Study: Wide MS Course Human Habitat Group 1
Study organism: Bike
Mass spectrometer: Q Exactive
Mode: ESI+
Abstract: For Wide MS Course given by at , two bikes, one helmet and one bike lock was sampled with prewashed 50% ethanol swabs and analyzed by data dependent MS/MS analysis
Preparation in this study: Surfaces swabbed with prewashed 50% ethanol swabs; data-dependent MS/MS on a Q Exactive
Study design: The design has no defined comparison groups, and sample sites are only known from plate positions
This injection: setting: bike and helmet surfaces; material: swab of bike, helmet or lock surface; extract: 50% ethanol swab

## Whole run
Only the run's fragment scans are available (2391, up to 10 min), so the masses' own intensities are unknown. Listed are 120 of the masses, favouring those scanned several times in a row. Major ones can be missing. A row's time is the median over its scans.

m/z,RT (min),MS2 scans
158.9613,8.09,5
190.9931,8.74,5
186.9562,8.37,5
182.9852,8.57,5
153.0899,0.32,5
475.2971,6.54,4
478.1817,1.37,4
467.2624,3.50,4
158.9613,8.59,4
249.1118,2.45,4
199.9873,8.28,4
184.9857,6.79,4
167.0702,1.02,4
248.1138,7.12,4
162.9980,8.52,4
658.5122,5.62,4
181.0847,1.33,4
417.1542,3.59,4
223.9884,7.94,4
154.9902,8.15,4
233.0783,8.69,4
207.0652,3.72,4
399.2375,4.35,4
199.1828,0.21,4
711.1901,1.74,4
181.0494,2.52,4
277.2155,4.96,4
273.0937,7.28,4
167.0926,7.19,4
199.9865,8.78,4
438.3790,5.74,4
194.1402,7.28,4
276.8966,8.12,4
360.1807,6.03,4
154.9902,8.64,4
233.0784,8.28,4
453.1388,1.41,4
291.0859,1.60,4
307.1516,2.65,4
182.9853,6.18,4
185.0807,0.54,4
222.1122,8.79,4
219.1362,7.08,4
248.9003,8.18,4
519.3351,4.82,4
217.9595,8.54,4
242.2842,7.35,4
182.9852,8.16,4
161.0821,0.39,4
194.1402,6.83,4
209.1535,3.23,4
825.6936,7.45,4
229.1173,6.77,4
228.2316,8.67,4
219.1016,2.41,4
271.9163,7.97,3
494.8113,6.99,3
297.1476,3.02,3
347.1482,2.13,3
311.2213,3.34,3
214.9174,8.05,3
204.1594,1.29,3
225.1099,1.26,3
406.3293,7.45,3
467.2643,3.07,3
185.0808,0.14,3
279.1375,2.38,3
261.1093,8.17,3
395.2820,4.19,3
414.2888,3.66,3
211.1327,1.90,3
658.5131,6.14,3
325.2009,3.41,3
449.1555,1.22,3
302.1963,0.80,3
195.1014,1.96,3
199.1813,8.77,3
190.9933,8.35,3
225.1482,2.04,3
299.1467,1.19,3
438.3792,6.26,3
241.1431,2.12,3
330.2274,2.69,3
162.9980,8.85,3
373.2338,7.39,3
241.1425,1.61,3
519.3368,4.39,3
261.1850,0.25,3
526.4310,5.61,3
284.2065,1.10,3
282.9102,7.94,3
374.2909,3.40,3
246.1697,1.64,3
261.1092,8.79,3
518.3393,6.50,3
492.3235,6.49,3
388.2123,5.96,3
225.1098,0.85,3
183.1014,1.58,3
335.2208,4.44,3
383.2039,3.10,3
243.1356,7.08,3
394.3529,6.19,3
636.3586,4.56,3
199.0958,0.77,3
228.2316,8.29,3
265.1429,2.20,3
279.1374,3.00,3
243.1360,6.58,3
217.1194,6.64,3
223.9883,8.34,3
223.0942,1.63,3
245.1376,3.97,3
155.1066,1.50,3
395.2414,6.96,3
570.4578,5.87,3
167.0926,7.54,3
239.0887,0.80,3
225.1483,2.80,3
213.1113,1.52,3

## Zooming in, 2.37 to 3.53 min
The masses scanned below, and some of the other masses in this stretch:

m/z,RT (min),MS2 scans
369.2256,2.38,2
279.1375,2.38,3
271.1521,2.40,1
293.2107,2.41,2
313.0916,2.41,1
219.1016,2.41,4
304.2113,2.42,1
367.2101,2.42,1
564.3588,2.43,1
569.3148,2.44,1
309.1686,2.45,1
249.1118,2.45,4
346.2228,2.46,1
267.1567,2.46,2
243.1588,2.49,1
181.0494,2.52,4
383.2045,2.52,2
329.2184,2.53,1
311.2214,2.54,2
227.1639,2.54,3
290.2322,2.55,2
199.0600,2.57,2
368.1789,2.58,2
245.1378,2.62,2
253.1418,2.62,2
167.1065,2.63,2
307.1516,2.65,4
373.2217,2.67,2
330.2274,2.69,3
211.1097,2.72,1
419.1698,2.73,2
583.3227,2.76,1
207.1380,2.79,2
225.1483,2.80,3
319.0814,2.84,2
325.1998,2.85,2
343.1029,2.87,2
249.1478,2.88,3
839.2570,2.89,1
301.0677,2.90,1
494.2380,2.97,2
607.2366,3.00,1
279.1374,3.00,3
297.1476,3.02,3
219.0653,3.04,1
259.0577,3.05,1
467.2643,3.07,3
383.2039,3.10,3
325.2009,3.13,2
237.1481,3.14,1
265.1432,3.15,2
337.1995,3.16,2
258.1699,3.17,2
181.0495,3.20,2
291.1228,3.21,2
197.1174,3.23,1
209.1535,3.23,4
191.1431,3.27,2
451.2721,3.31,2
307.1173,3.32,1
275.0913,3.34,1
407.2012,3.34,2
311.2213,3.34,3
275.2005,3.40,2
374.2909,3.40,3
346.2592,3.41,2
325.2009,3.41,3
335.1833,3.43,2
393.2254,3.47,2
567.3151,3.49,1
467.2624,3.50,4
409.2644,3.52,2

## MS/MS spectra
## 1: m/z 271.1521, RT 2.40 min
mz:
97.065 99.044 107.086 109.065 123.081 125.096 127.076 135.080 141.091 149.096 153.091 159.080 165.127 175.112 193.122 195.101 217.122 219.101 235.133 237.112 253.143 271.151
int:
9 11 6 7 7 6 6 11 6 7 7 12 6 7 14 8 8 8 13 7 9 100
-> Small ions: 165.127 C11H17O+, 141.091 C8H13O2+, 107.086 C8H11+. Tentative formulas, best first: C8H24N4O4P+, score 0.32. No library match.

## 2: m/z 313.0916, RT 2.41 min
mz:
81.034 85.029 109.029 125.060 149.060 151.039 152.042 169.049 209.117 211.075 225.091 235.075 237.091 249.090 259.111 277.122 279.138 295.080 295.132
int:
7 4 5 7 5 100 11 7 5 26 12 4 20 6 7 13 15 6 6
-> Ion formula probably C14H17O8+.
Fragment ions:
  295.080 C14H15O7+ (H2O lost)
  169.049 C8H9O4+
  151.039 C8H7O3+
  149.060 C9H9O2+
  125.060 C7H9O2+
  109.029 C6H5O2+
  85.029 C4H5O2+
  81.034 C5H5O+

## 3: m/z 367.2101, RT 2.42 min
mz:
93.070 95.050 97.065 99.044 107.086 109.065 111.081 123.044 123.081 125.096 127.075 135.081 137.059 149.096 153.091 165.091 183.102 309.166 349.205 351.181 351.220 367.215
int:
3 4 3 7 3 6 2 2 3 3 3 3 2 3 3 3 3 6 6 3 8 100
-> Small ions: 127.075 C7H11O2+, 123.044 C7H7O2+, 111.081 C7H11O+, 109.065 C7H9O+, 107.086 C8H11+, 99.044 C5H7O2+, 97.065 C6H9O+, 95.050 C6H7O+, 93.070 C7H9+. Formula: undetermined. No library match.

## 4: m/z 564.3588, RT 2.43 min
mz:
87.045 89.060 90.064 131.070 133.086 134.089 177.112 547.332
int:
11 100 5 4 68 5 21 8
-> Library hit: dodecaethylene glycol; C24H50O13; [M+NH4]+; OCCOCCOCCOCCOCCOCCOCCOCCOCCOCCOCCOCCO. (Organic oxygen compounds / Organooxygen compounds).
Fragment ions:
  547.332 C24H51O13+ (NH3 lost)
  177.112 C8H17O4+
  133.086 C6H13O3+
  131.070 C6H11O3+
  89.060 C4H9O2+
  87.045 C4H7O2+

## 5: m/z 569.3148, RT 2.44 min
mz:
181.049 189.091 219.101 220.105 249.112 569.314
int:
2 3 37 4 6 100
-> Elutes with scan 4, and the two masses fit one molecule, C24H50O13, as [M+NH4]+ there and [M+Na]+ here. [M+Na]+ of C24H50O13, probably dodecaethylene glycol, OCCOCCOCCOCCOCCOCCOCCOCCOCCOCCOCCOCCO. Class: Organooxygen compounds. This ion alone may not settle the call.
Fragment ions:
  569.314 C24H50NaO13+ precursor
  249.112 C14H17O4+
  219.101 C13H15O3+
  189.091 C12H13O2+
  181.049 C9H9O4+

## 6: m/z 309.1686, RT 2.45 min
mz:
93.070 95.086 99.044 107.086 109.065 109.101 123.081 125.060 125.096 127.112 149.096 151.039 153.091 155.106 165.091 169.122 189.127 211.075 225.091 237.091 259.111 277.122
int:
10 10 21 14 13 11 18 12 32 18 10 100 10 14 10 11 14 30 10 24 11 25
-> Small ions: 169.122 C10H17O2+, 155.106 C9H15O2+, 127.112 C8H15O+, 125.060 C7H9O2+, 109.101 C8H13+, 109.065 C7H9O+, 107.086 C8H11+, 99.044 C5H7O2+, 95.086 C7H11+, 93.070 C7H9+. Tentative formulas, best first: C17H25O5+, score 0.31. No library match.

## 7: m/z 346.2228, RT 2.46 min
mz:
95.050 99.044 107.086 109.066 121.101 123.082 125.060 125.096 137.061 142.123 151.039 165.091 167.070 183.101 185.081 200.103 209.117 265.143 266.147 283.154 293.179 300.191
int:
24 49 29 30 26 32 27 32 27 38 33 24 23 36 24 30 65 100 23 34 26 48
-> Ion formula probably C17H32NO6+. The call may need more than this one scan.
Fragment ions:
  283.154 C15H23O5+
  265.143 C15H21O4+
  185.081 C9H13O4+
  183.101 C10H15O3+
  167.070 C9H11O3+
  165.091 C10H13O2+
  151.039 C8H7O3+
  125.060 C7H9O2+
  107.086 C8H11+
  99.044 C5H7O2+
  95.050 C6H7O+

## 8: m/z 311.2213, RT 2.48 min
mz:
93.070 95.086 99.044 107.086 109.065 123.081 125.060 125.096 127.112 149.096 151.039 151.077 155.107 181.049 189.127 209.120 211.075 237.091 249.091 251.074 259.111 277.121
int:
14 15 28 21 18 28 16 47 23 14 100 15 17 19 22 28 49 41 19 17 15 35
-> Ion C18H31O4+, likely [M+H]+ of C18H30O4; structure open.
Fragment ions:
  155.107 C9H15O2+
  151.039 C8H7O3+
  127.112 C8H15O+
  125.060 C7H9O2+
  109.065 C7H9O+
  107.086 C8H11+
  99.044 C5H7O2+
  95.086 C7H11+
  93.070 C7H9+

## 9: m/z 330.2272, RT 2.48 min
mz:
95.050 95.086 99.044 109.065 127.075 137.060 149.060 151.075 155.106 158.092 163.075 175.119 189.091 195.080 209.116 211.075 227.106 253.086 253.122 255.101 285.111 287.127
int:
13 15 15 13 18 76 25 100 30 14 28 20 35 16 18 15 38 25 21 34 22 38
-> Ion formula probably C17H32NO5+.
Fragment ions:
  163.075 C10H11O2+
  155.106 C9H15O2+
  151.075 C9H11O2+
  149.060 C9H9O2+
  137.060 C8H9O2+
  127.075 C7H11O2+
  109.065 C7H9O+
  99.044 C5H7O2+
  95.086 C7H11+
  95.050 C6H7O+

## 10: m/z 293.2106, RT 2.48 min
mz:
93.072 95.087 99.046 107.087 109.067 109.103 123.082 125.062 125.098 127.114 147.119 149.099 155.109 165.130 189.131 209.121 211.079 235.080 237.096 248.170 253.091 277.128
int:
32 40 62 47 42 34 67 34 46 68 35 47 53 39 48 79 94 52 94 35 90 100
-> Ion formula C18H29O3+; adduct and structure open. This scan alone may not settle the call. Much of the strong signal is not assigned to this ion.

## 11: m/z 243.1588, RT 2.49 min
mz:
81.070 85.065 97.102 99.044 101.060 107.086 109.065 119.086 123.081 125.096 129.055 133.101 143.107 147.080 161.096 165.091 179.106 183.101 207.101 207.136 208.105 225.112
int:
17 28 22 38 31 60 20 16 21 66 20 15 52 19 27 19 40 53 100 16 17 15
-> Ion C13H23O4+, likely [M+H]+ of C13H22O4; structure open.
Fragment ions:
  183.101 C10H15O3+ (C3H8O lost)
  179.106 C11H15O2+
  165.091 C10H13O2+
  161.096 C11H13O+
  147.080 C10H11O+
  143.107 C8H15O2+
  133.101 C10H13+
  129.055 C6H9O3+
  119.086 C9H11+
  109.065 C7H9O+
  107.086 C8H11+
  101.060 C5H9O2+
  99.044 C5H7O2+
  97.102 C7H13+
  85.065 C5H9O+
  81.070 C6H9+

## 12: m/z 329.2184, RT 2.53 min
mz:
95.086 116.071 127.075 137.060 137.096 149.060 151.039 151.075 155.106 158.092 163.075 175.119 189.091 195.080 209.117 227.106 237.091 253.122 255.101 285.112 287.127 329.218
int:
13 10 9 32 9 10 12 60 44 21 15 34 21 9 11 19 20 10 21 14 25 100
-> Small ions: 158.092 C6H12N3O2+, 155.106 C9H15O2+, 137.096 C9H13O+, 127.075 C7H11O2+, 116.071 C5H10NO2+, 95.086 C7H11+. Tentative formulas, best first: C15H29N4O4+, score 0.13. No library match.

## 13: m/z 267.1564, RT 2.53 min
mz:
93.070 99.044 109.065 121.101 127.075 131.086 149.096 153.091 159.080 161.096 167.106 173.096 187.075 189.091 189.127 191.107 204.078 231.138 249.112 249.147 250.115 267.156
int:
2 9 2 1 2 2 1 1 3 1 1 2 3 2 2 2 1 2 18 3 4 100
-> Ion formula C13H24NaO4+; adduct and structure open. This ion alone may not settle the call.

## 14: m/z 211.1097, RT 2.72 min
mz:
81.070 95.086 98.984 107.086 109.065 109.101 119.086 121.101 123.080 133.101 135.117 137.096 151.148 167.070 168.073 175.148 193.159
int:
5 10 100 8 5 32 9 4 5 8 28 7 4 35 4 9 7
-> Ion formula probably C8H20O4P+. The call may need more than this one scan.
Fragment ions:
  109.101 C8H13+
  109.065 C7H9O+
  107.086 C8H11+
  98.984 H4O4P+
  95.086 C7H11+
  81.070 C6H9+

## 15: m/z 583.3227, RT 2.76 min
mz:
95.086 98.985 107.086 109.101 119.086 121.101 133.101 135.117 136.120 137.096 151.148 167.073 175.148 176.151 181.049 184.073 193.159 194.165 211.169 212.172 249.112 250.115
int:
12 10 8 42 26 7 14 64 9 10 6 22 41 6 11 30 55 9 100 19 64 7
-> Small ions: 151.148 C11H19+, 137.096 C9H13O+, 135.117 C10H15+, 133.101 C10H13+, 119.086 C9H11+, 109.101 C8H13+, 107.086 C8H11+, 95.086 C7H11+. Formula: undetermined. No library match.

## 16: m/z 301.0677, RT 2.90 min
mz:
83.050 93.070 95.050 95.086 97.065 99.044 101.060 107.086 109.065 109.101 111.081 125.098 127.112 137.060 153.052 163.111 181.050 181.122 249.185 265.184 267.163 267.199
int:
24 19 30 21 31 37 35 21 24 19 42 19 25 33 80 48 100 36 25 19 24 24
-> Small ions: 111.081 C7H11O+, 109.065 C7H9O+, 107.086 C8H11+, 101.060 C5H9O2+, 99.044 C5H7O2+, 97.065 C6H9O+, 95.086 C7H11+, 95.050 C6H7O+, 93.070 C7H9+, 83.050 C5H7O+. Formula: undetermined. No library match.

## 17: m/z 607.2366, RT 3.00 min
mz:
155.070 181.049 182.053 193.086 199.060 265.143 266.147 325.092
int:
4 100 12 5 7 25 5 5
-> Ion C30H39O13+, likely [M+H]+ of C30H38O13; structure open.
Fragment ions:
  325.092 C15H17O8+
  265.143 C15H21O4+
  199.060 C9H11O5+
  193.086 C11H13O3+
  181.049 C9H9O4+
  155.070 C8H11O3+

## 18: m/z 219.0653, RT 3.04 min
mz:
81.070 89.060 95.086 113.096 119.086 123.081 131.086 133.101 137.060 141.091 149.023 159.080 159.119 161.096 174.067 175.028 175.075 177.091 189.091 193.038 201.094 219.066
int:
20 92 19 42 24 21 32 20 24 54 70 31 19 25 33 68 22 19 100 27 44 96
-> Ion formula C12H11O4+; adduct and structure open. This scan alone may not settle the call.

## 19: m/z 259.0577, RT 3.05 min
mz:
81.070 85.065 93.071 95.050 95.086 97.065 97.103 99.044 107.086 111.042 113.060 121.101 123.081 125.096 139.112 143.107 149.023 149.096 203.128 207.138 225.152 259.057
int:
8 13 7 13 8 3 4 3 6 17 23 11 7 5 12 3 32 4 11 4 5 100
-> Ion C12H12NaO5+, likely [M+Na]+ of C12H12O5; structure open.
Fragment ions:
  259.057 C12H12NaO5+ precursor
  149.023 C8H5O3+
  113.060 C6H9O2+
  111.042 C4H8NaO2+
  107.086 C8H11+
  99.044 C5H7O2+
  97.065 C6H9O+
  95.050 C6H7O+
  85.065 C5H9O+
  81.070 C6H9+

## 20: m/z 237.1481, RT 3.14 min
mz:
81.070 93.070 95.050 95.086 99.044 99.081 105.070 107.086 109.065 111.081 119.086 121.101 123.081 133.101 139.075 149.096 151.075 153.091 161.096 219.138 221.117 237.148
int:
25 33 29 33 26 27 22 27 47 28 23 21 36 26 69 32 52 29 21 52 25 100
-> Ion formula C14H21O3+; adduct and structure open.
Fragment ions:
  237.148 C14H21O3+ precursor
  221.117 C13H17O3+ (CH4 lost)
  219.138 C14H19O2+ (H2O lost)
  161.096 C11H13O+ (C3H8O2 lost)
  153.091 C9H13O2+ (C5H8O lost)
  151.075 C9H11O2+ (C5H10O lost)
  139.075 C8H11O2+ (C6H10O lost)
  133.101 C10H13+
  119.086 C9H11+
  111.081 C7H11O+
  109.065 C7H9O+
  107.086 C8H11+
  105.070 C8H9+
  99.081 C6H11O+
  99.044 C5H7O2+
  95.086 C7H11+
  95.050 C6H7O+
  93.070 C7H9+
  81.070 C6H9+

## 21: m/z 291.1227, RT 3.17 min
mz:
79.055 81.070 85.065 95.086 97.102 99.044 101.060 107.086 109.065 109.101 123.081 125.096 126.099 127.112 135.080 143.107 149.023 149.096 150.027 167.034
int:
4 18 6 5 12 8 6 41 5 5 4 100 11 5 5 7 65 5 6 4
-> Ion formula C16H19O5+; adduct and structure open.
Fragment ions:
  167.034 C8H7O4+
  149.023 C8H5O3+
  143.107 C8H15O2+
  127.112 C8H15O+
  109.101 C8H13+
  109.065 C7H9O+
  107.086 C8H11+
  101.060 C5H9O2+
  99.044 C5H7O2+
  97.102 C7H13+
  95.086 C7H11+
  85.065 C5H9O+
  81.070 C6H9+
  79.055 C6H7+

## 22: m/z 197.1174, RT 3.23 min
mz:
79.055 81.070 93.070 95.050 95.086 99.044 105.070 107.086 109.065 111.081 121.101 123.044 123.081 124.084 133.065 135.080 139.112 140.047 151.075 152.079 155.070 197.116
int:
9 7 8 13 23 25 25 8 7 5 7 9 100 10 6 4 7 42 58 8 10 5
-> Ion formula C11H17O3+; adduct and structure open.
Fragment ions:
  197.116 C11H17O3+ precursor
  155.070 C8H11O3+ (C3H6 lost)
  151.075 C9H11O2+ (C2H6O lost)
  140.047 C7H8O3+•
  139.112 C9H15O+ (C2H2O2 lost)
  133.065 C9H9O+
  123.044 C7H7O2+ (C4H10O lost)
  111.081 C7H11O+ (C4H6O2 lost)
  109.065 C7H9O+ (C4H8O2 lost)
  107.086 C8H11+ (C3H6O3 lost)
  105.070 C8H9+ (C3H8O3 lost)
  99.044 C5H7O2+ (C6H10O lost)
  95.086 C7H11+
  95.050 C6H7O+
  93.070 C7H9+
  81.070 C6H9+
  79.055 C6H7+

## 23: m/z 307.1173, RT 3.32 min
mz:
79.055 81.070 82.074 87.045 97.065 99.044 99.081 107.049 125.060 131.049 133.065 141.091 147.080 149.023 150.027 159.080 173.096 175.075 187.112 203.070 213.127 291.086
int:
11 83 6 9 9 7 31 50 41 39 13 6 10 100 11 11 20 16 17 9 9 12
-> Ion formula C16H19O6+; adduct and structure open.
Fragment ions:
  291.086 C15H15O6+ (CH4 lost)
  203.070 C12H11O3+
  187.112 C13H15O+
  175.075 C11H11O2+
  173.096 C12H13O+
  159.080 C11H11O+
  149.023 C8H5O3+
  147.080 C10H11O+
  141.091 C8H13O2+
  133.065 C9H9O+
  131.049 C9H7O+
  125.060 C7H9O2+
  107.049 C7H7O+
  99.081 C6H11O+
  99.044 C5H7O2+
  97.065 C6H9O+
  87.045 C4H7O2+
  81.070 C6H9+
  79.055 C6H7+

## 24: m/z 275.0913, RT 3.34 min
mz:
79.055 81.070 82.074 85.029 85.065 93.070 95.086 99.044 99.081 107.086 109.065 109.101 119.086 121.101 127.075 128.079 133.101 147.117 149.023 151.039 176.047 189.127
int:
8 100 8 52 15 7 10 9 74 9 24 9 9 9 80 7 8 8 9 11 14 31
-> Ion formula probably C15H15O5+.
Fragment ions:
  176.047 C10H8O3+•
  151.039 C8H7O3+
  149.023 C8H5O3+
  127.075 C7H11O2+
  119.086 C9H11+
  109.065 C7H9O+
  107.086 C8H11+
  99.044 C5H7O2+
  95.086 C7H11+
  93.070 C7H9+
  85.065 C5H9O+
  85.029 C4H5O2+
  81.070 C6H9+
  79.055 C6H7+

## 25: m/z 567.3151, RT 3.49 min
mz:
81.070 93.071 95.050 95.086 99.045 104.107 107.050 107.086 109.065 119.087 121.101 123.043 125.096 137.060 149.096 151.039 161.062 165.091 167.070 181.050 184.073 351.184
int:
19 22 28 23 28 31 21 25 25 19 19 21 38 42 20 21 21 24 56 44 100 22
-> Small ions: 109.065 C7H9O+, 107.086 C8H11+, 107.050 C7H7O+, 104.107 C5H14NO+, 99.045 C5H7O2+, 95.086 C7H11+, 95.050 C6H7O+, 81.070 C6H9+. Often a marker: 104.107 (choline); isomers are possible. Formula: undetermined. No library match.

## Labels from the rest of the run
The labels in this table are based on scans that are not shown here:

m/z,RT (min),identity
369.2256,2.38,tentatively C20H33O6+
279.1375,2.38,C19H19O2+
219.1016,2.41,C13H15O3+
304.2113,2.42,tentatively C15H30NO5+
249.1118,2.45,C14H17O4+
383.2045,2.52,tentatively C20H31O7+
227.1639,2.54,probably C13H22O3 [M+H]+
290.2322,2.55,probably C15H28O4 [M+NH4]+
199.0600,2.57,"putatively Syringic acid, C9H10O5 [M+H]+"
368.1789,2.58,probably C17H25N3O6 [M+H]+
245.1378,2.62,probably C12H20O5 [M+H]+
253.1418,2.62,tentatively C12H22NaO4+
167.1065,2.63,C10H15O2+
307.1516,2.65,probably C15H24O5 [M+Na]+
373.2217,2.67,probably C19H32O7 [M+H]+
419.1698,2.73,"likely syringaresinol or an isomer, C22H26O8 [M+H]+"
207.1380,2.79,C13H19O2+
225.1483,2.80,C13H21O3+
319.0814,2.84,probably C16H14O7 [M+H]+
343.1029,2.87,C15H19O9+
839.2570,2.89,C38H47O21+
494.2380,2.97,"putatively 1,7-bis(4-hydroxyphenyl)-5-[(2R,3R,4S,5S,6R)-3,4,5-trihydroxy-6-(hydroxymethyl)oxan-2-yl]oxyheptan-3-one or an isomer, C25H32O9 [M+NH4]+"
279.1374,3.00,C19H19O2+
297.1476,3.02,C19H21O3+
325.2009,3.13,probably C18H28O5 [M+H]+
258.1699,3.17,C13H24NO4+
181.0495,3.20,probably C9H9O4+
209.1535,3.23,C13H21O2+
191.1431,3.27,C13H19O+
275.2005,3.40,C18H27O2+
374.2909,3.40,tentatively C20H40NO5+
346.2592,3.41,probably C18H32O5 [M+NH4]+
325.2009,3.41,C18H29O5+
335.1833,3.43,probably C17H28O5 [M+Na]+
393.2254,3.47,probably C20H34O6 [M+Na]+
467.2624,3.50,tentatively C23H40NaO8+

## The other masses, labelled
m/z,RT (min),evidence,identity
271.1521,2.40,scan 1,unlabelled
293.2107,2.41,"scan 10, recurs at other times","probably C18H29O3+ (the spectrum may be mixed) (perhaps background, or a peak's tail)"
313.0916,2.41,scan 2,tentatively C14H17O8+
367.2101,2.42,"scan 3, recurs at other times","unlabelled (perhaps background, or a peak's tail)"
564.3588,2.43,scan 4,"putatively dodecaethylene glycol, C24H50O13 [M+NH4]+, usually a lab contaminant"
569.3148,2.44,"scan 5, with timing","probably [M+Na]+ of the molecule that gives 564.3588 (putatively dodecaethylene glycol), usually a lab contaminant"
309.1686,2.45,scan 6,unlabelled
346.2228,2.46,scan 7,tentatively C17H32NO6+
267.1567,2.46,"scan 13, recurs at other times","probably C13H24NaO4+ (perhaps background, or a peak's tail)"
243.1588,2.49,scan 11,probably C13H22O4 [M+H]+
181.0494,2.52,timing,probably [M+H-H2O]+ of the molecule that gives 199.0600 (putatively Syringic acid)
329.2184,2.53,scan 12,unlabelled
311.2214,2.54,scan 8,probably C18H30O4 [M+H]+
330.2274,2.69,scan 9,tentatively C17H32NO5+
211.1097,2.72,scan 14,tentatively C8H20O4P+
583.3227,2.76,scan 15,unlabelled
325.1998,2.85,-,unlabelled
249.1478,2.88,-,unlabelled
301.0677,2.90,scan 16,unlabelled
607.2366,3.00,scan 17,probably C30H38O13 [M+H]+
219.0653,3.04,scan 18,probably C12H11O4+
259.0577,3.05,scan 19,probably C12H12O5 [M+Na]+
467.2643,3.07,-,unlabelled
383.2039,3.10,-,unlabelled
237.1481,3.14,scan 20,C14H21O3+
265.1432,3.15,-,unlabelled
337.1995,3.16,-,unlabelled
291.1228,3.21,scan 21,C16H19O5+
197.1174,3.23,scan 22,C11H17O3+
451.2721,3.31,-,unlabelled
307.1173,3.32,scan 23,C16H19O6+
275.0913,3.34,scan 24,tentatively C15H15O5+
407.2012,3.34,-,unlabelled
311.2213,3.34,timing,probably [M+H-H2O]+ of the molecule that gives 346.2592 (C18H32O5)
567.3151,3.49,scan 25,unlabelled
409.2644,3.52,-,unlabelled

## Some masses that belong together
- At 2.43 min, 2 masses probably come from one molecule, putatively dodecaethylene glycol (C24H50O13), usually a lab contaminant: 564.3588 [M+NH4]+ and 569.3148 [M+Na]+.
- At 2.57 min, 2 masses probably come from one molecule, putatively Syringic acid (C9H10O5): 199.0600 [M+H]+ and 181.0494 [M+H-H2O]+.
- At 3.41 min, 2 masses probably come from one molecule, C18H32O5: 346.2592 [M+NH4]+ and 311.2213 [M+H-H2O]+.